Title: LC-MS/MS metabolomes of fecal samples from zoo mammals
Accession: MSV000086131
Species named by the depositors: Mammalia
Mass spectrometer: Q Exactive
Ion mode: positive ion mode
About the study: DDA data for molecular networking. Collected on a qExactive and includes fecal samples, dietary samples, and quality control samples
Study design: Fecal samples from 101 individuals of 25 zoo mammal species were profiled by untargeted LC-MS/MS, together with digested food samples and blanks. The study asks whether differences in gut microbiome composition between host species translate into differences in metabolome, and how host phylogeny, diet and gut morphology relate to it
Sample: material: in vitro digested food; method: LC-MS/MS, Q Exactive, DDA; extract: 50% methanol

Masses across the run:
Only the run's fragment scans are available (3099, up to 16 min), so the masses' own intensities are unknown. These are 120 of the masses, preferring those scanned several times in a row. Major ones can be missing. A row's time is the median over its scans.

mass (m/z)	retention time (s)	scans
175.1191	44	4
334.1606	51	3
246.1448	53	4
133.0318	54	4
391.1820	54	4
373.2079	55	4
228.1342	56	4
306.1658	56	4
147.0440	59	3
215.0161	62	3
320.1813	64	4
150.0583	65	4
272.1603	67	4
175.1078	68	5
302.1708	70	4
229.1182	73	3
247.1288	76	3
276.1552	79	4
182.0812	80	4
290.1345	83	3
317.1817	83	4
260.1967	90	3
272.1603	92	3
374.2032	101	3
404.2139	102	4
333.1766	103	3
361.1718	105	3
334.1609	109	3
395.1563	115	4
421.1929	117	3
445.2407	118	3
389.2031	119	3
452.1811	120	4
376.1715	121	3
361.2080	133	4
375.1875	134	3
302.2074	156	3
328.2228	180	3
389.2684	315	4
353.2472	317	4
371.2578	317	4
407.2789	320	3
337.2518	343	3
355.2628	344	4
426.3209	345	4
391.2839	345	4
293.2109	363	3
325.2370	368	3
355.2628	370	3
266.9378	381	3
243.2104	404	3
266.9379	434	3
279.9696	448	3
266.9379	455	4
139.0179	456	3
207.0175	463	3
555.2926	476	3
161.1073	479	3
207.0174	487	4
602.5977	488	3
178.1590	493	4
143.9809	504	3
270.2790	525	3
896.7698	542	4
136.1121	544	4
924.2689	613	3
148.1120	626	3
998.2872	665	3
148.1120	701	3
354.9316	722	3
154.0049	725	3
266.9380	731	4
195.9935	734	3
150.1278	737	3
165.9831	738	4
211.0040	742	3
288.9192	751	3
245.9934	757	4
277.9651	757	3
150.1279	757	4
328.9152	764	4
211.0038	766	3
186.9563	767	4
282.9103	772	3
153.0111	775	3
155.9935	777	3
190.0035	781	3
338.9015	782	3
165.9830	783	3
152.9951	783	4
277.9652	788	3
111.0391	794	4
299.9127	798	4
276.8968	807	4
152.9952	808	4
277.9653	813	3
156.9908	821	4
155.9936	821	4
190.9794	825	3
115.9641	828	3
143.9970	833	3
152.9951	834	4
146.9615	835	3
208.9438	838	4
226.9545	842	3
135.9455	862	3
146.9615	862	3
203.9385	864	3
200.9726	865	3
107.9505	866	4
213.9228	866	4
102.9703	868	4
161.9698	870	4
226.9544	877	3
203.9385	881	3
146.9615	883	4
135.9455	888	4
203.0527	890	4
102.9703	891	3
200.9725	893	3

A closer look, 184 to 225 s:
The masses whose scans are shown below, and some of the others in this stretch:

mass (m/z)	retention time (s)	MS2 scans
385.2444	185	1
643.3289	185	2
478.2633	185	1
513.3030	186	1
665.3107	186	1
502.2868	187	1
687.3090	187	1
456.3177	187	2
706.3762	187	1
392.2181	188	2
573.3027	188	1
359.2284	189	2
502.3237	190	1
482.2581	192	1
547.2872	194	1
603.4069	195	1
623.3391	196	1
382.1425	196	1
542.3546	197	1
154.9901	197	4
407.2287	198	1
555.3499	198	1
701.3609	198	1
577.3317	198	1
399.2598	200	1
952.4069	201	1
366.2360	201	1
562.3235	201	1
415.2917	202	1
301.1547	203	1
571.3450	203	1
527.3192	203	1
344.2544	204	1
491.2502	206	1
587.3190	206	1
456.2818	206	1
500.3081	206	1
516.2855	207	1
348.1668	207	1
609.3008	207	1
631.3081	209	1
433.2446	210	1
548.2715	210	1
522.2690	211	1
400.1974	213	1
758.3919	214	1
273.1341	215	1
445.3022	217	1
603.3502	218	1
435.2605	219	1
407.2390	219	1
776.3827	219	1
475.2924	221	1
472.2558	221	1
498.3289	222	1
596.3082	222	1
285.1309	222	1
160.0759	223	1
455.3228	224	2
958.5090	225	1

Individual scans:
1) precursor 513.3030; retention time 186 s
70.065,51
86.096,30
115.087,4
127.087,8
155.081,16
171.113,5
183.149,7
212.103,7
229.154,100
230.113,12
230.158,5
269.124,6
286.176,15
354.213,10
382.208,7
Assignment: C23H41N6O7+; most likely C23H40N6O7 as [M+H]+. No structure assigned. Likely class: Polypeptides.
Annotated peaks: 70.065: C4H8N+ | 86.096: C5H12N+ | 115.087: C5H11N2O+ | 127.087: C6H11N2O+ | 155.081: C7H11N2O2+ | 171.113: C8H15N2O2+ | 183.149: C10H19N2O+ | 212.103: C9H14N3O3+ | 229.154: C11H21N2O3+ | 230.113: C9H16N3O4+ | 269.124: C11H17N4O4+ | 286.176: C13H24N3O4+ | 354.213: C16H28N5O4+ | 382.208: C17H28N5O5+

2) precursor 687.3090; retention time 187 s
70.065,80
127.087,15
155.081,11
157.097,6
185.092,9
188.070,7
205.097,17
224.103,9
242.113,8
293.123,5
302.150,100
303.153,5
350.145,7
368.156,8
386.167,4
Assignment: C31H43N8O10+; most likely C31H42N8O10 as [M+H]+. No structure assigned.
Annotated peaks: 70.065: C4H8N+ | 127.087: C6H11N2O+ | 155.081: C7H11N2O2+ | 157.097: C7H13N2O2+ | 185.092: C8H13N2O3+ | 188.070: C11H10NO2+ | 205.097: C11H13N2O2+ | 224.103: C10H14N3O3+ | 242.113: C10H16N3O4+ | 293.123: C12H21O8+ | 302.150: C16H20N3O3+ | 386.167: C15H24N5O7+

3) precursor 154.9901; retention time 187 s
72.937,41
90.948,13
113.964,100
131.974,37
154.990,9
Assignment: Reads as inorganic or metal-containing ion.

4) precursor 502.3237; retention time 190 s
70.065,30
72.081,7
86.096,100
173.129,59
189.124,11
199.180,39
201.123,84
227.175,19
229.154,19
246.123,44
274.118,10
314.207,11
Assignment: C23H44N5O7+; most likely C23H43N5O7 as [M+H]+. No structure assigned.
Annotated peaks: 70.065: C4H8N+ | 72.081: C4H10N+ | 86.096: C5H12N+ | 173.129: C8H17N2O2+ | 189.124: C8H17N2O3+ | 199.180: C11H23N2O+ | 201.123: C9H17N2O3+ | 227.175: C12H23N2O2+ | 229.154: C11H21N2O3+ | 246.123: C13H16N3O2+ | 274.118: C14H16N3O3+ | 314.207: C15H28N3O4+

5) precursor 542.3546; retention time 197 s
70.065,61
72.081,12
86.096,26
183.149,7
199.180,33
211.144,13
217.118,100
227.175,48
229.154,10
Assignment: The ion is C26H48N5O7+.
Annotated peaks: 70.065: C4H8N+ | 72.081: C4H10N+ | 86.096: C5H12N+ | 183.149: C10H19N2O+ | 199.180: C11H23N2O+ | 211.144: C11H19N2O2+ | 217.118: C9H17N2O4+ | 227.175: C12H23N2O2+ | 229.154: C11H21N2O3+

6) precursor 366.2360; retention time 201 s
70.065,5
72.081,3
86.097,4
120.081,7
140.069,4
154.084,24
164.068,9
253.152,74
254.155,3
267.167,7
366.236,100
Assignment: C17H33N3NaO4+; most likely C17H33N3O4 as [M+Na]+. No structure assigned.
Annotated peaks: 70.065: C4H8N+ | 72.081: C4H10N+ | 86.097: C5H12N+ | 120.081: C8H10N+ | 140.069: C5H11NNaO2+ | 154.084: C6H13NNaO2+ | 164.068: C7H11NNaO2+ | 253.152: C11H22N2NaO3+ | 267.167: C12H24N2NaO3+ | 366.236: C17H33N3NaO4+ precursor

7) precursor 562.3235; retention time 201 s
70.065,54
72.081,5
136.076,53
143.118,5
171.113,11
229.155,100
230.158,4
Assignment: C28H44N5O7+; most likely C28H43N5O7 as [M+H]+. No structure assigned. Likely class: Polypeptides.
Annotated peaks: 70.065: C4H8N+ | 72.081: C4H10N+ | 136.076: C8H10NO+ | 143.118: C7H15N2O+ | 171.113: C8H15N2O2+ | 229.155: C11H21N2O3+

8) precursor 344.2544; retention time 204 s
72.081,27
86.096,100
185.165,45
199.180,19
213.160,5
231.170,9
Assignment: Comes out with scan 6, and together they fit one molecule, C17H33N3O4, as [M+Na]+ there and [M+H]+ here. [M+H]+ of C17H33N3O4; a weak lead is Val-Leu-Ile, CCC(C)C(NC(=O)C(CC(C)C)NC(=O)C(N)C(C)C)C(=O)O or something close to it.
Annotated peaks: 72.081: C4H10N+ | 86.096: C5H12N+ | 185.165: C10H21N2O+ | 199.180: C11H23N2O+ | 213.160: C11H21N2O2+ | 231.170: C11H23N2O3+

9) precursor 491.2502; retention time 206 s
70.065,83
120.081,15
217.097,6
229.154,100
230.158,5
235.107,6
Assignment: The ion is C24H35N4O7+.
Annotated peaks: 70.065: C4H8N+ | 120.081: C8H10N+ | 217.097: C12H13N2O2+ | 229.154: C11H21N2O3+ | 235.107: C12H15N2O3+

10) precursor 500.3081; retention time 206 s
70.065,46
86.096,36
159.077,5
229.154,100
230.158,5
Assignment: The ion is C23H42N5O7+.
Annotated peaks: 70.065: C4H8N+ | 86.096: C5H12N+ | 159.077: C6H11N2O3+ | 229.154: C11H21N2O3+

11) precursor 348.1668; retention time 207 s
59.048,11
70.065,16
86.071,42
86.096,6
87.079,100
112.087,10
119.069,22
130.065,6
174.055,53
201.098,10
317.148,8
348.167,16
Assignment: Ranked ion formulas (unconfirmed): C16H22N5O4+, score 0.53. The first would be C16H21N5O4 as [M+H]+. Under C16H22N5O4+: fragment formulas: 201.098 C7H13N4O3+, 174.055 C10H8NO2+, 130.065 C9H8N+, 112.087 C5H10N3+, 86.096 C5H12N+, 86.071 C3H8N3+, 70.065 C4H8N+. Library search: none.

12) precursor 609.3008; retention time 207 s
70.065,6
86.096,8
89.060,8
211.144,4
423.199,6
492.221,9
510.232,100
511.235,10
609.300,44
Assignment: C29H42N6NaO7+; most likely C29H42N6O7 as [M+Na]+. No structure assigned.
Annotated peaks: 70.065: C4H8N+ | 86.096: C5H12N+ | 211.144: C11H19N2O2+ | 492.221: C24H31N5NaO5+ | 510.232: C24H33N5NaO6+ | 609.300: C29H42N6NaO7+ precursor

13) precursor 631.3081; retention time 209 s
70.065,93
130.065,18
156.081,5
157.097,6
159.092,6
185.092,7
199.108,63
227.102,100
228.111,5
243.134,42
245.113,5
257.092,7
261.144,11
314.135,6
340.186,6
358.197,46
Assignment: C30H43N6O9+; most likely C30H42N6O9 as [M+H]+. No structure assigned.
Annotated peaks: 70.065: C4H8N+ | 130.065: C9H8N+ | 156.081: C11H10N+ | 157.097: C7H13N2O2+ | 159.092: C10H11N2+ | 185.092: C8H13N2O3+ | 199.108: C9H15N2O3+ | 227.102: C10H15N2O4+ | 243.134: C11H19N2O4+ | 245.113: C10H17N2O5+ | 257.092: C14H13N2O3+ | 261.144: C11H21N2O5+ | 314.135: C13H20N3O6+ | 340.186: C16H26N3O5+ | 358.197: C16H28N3O6+
Possible structures for C30H42N6O9 [M+H]+ (probability): CC(C)CC(NC(=O)C(CCC(=O)O)NC(=O)C1CCCN1C(=O)C(CO)NC(=O)C(N)Cc1c[nH]c2ccccc12)C(=O)O (in silico) 10% | CCC(C)C(NC(=O)C(CCC(=O)O)NC(=O)C1CCCN1C(=O)C(CO)NC(=O)C(N)Cc1c[nH]c2ccccc12)C(=O)O (in silico) 3% | not listed 87%

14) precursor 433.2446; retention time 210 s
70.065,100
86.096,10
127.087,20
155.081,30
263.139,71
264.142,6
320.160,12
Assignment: C22H33N4O5+; most likely C22H32N4O5 as [M+H]+. No structure assigned.
Annotated peaks: 70.065: C4H8N+ | 86.096: C5H12N+ | 127.087: C6H11N2O+ | 155.081: C7H11N2O2+ | 263.139: C14H19N2O3+ | 320.160: C16H22N3O4+
Possible structures for C22H32N4O5 [M+H]+ (probability): CC(C)CC(N)C(=O)NCC(=O)N1CCCC1C(=O)NC(Cc1ccccc1)C(=O)O (in silico) 9% | CCC(C)C(N)C(=O)NCC(=O)N1CCCC1C(=O)NC(Cc1ccccc1)C(=O)O (in silico) 5% | not listed 86%

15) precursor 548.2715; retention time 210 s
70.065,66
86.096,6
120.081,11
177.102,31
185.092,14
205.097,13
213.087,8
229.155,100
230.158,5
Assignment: C26H38N5O8+; most likely C26H37N5O8 as [M+H]+. No structure assigned.
Annotated peaks: 70.065: C4H8N+ | 86.096: C5H12N+ | 120.081: C8H10N+ | 177.102: C10H13N2O+ | 185.092: C8H13N2O3+ | 205.097: C11H13N2O2+ | 213.087: C9H13N2O4+ | 229.155: C11H21N2O3+
Possible structures for C26H37N5O8 [M+H]+ (probability): CCC(C)C(NC(=O)C1CCCN1C(=O)C(CC(=O)O)NC(=O)C(Cc1ccccc1)NC(=O)CN)C(=O)O (in silico) 7% | CC(C)CC(NC(=O)C1CCCN1C(=O)C(CC(=O)O)NC(=O)C(Cc1ccccc1)NC(=O)CN)C(=O)O (in silico) 3% | not listed 90%

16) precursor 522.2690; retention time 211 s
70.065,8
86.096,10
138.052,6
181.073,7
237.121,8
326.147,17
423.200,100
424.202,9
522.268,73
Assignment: C26H37N5NaO5+; most likely C26H37N5O5 as [M+Na]+. No structure assigned.
Annotated peaks: 70.065: C4H8N+ | 86.096: C5H12N+ | 138.052: C5H9NNaO2+ | 181.073: C10H10N2Na+ | 237.121: C10H18N2NaO3+ | 326.147: C16H21N3NaO3+ | 423.200: C21H28N4NaO4+ | 522.268: C26H37N5NaO5+ precursor
Possible structures for C26H37N5O5 [M+Na]+ (probability): CC(C)C(NC(=O)C1CCCN1C(=O)C(NC(=O)C(N)Cc1c[nH]c2ccccc12)C(C)C)C(=O)O (in silico) 22% | not listed 78%

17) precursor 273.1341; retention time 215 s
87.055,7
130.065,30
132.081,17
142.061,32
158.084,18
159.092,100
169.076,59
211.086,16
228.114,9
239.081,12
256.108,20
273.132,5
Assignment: Ion formula probably C14H17N4O2+. Possibly formed in the source.
Annotated peaks: 87.055: C3H7N2O+ | 130.065: C9H8N+ | 132.081: C9H10N+ | 142.061: C5H8N3O2+ | 158.084: C10H10N2+• | 159.092: C10H11N2+ | 169.076: C11H9N2+ | 211.086: C13H11N2O+ | 228.114: C13H14N3O+ | 256.108: C14H14N3O2+ | 273.132: C14H17N4O2+ precursor

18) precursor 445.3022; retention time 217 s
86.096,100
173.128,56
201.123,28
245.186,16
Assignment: C21H41N4O6+; most likely C21H40N4O6 as [M+H]+. No structure assigned.
Annotated peaks: 86.096: C5H12N+ | 173.128: C8H17N2O2+ | 201.123: C9H17N2O3+ | 245.186: C12H25N2O3+

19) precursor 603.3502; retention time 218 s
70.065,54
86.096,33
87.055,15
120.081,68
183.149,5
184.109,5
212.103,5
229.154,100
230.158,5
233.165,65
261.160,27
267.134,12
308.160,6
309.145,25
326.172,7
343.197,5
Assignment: C30H47N6O7+; most likely C30H46N6O7 as [M+H]+. No structure assigned.
Annotated peaks: 70.065: C4H8N+ | 86.096: C5H12N+ | 87.055: C3H7N2O+ | 120.081: C8H10N+ | 183.149: C10H19N2O+ | 184.109: C8H14N3O2+ | 212.103: C9H14N3O3+ | 229.154: C11H21N2O3+ | 233.165: C14H21N2O+ | 261.160: C15H21N2O2+ | 267.134: C13H19N2O4+ | 308.160: C15H22N3O4+ | 309.145: C15H21N2O5+ | 326.172: C15H24N3O5+ | 343.197: C15H27N4O5+

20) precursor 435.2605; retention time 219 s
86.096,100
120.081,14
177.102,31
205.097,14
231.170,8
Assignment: C22H35N4O5+; most likely C22H34N4O5 as [M+H]+. No structure assigned.
Annotated peaks: 86.096: C5H12N+ | 120.081: C8H10N+ | 177.102: C10H13N2O+ | 205.097: C11H13N2O2+ | 231.170: C11H23N2O3+

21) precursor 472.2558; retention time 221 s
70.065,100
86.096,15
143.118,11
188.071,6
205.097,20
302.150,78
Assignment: C24H34N5O5+; most likely C24H33N5O5 as [M+H]+. No structure assigned.
Annotated peaks: 70.065: C4H8N+ | 86.096: C5H12N+ | 143.118: C7H15N2O+ | 188.071: C11H10NO2+ | 205.097: C11H13N2O2+ | 302.150: C16H20N3O3+
Possible structures for C24H33N5O5 [M+H]+ (probability): CC(C)CC(N)C(=O)NCC(=O)N1CCCC1C(=O)NC(Cc1c[nH]c2ccccc12)C(=O)O (in silico) 17% | CCC(C)C(N)C(=O)NCC(=O)N1CCCC1C(=O)NC(Cc1c[nH]c2ccccc12)C(=O)O (in silico) 3% | not listed 80%

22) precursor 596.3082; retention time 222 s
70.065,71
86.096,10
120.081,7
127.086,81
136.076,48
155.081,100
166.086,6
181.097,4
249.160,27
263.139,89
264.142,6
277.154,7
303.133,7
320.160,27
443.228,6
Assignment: The ion is C31H42N5O7+. Another ion of the same compound would help confirm this.
Annotated peaks: 70.065: C4H8N+ | 86.096: C5H12N+ | 120.081: C8H10N+ | 127.086: C6H11N2O+ | 136.076: C8H10NO+ | 155.081: C7H11N2O2+ | 166.086: C9H12NO2+ | 181.097: C9H13N2O2+ | 249.160: C14H21N2O2+ | 263.139: C14H19N2O3+ | 277.154: C15H21N2O3+ | 303.133: C16H19N2O4+ | 320.160: C16H22N3O4+ | 443.228: C23H31N4O5+

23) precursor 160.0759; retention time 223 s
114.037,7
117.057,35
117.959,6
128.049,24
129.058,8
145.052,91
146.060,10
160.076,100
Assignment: The ion is C10H10NO+.
Annotated peaks: 117.057: C8H7N+• | 128.049: C9H6N+ | 145.052: C9H7NO+• | 146.060: C9H8NO+ | 160.076: C10H10NO+ precursor

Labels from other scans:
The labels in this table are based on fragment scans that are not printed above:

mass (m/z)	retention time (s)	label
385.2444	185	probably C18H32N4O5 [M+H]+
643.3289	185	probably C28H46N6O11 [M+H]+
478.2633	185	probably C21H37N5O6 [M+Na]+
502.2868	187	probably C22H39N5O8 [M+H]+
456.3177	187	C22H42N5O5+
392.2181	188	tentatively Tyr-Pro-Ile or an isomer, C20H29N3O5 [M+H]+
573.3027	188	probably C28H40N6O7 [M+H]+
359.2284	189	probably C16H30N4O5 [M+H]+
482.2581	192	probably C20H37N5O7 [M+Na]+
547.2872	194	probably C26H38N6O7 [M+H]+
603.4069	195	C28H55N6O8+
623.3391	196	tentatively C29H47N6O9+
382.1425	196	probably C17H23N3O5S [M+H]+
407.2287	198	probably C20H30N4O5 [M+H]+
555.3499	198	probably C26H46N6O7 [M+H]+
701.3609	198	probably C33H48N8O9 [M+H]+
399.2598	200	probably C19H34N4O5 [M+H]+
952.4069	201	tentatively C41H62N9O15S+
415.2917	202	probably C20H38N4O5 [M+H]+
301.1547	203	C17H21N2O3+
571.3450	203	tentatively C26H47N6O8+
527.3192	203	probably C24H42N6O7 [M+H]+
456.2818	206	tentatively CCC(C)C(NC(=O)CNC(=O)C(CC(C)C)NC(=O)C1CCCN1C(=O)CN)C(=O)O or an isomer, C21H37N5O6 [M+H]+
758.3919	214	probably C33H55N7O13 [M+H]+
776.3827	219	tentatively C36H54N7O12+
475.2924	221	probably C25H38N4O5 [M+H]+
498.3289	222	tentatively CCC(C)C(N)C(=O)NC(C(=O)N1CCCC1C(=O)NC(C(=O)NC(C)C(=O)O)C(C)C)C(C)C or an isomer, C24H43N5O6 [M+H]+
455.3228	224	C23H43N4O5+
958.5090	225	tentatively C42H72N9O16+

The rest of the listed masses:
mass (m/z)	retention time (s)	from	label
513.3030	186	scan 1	probably C23H40N6O7 [M+H]+
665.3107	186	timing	probably [M+Na]+ of the molecule that gives 643.3289 (C28H46N6O11)
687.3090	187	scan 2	probably C31H42N8O10 [M+H]+
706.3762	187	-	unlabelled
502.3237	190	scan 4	probably C23H43N5O7 [M+H]+
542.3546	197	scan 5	C26H48N5O7+
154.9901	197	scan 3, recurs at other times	probably an inorganic or metal-containing ion (perhaps background, or a peak's tail)
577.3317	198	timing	probably [M+Na]+ of the molecule that gives 555.3499 (C26H46N6O7)
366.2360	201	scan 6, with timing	probably [M+Na]+ of the molecule that gives 344.2544 (tentatively Val-Leu-Ile or an isomer)
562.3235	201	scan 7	probably C28H43N5O7 [M+H]+
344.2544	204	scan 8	tentatively Val-Leu-Ile or an isomer, C17H33N3O4 [M+H]+
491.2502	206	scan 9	C24H35N4O7+
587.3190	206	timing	probably [M+H]+ of the molecule that gives 609.3008 (C29H42N6O7)
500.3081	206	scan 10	C23H42N5O7+
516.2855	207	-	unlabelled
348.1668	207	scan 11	unlabelled
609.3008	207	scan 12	probably C29H42N6O7 [M+Na]+
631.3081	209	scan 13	probably C30H42N6O9 [M+H]+
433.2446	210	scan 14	probably C22H32N4O5 [M+H]+
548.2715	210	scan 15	probably C26H37N5O8 [M+H]+
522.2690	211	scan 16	probably C26H37N5O5 [M+Na]+
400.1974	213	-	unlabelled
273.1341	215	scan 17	tentatively C14H17N4O2+
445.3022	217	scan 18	probably C21H40N4O6 [M+H]+
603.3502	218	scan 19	probably C30H46N6O7 [M+H]+
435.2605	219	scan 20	probably C22H34N4O5 [M+H]+
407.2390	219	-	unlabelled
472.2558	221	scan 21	probably C24H33N5O5 [M+H]+
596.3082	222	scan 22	probably C31H42N5O7+
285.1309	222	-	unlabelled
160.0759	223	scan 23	C10H10NO+

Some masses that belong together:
- At 185 s, 2 masses probably come from one molecule, C28H46N6O11: 643.3289 [M+H]+ and 665.3107 [M+Na]+.
- At 198 s, 2 masses probably come from one molecule, C26H46N6O7: 555.3499 [M+H]+ and 577.3317 [M+Na]+.
- At 204 s, 2 masses probably come from one molecule, tentatively Val-Leu-Ile or an isomer (C17H33N3O4): 344.2544 [M+H]+ and 366.2360 [M+Na]+.
- At 207 s, 2 masses probably come from one molecule, C29H42N6O7: 609.3008 [M+Na]+ and 587.3190 [M+H]+.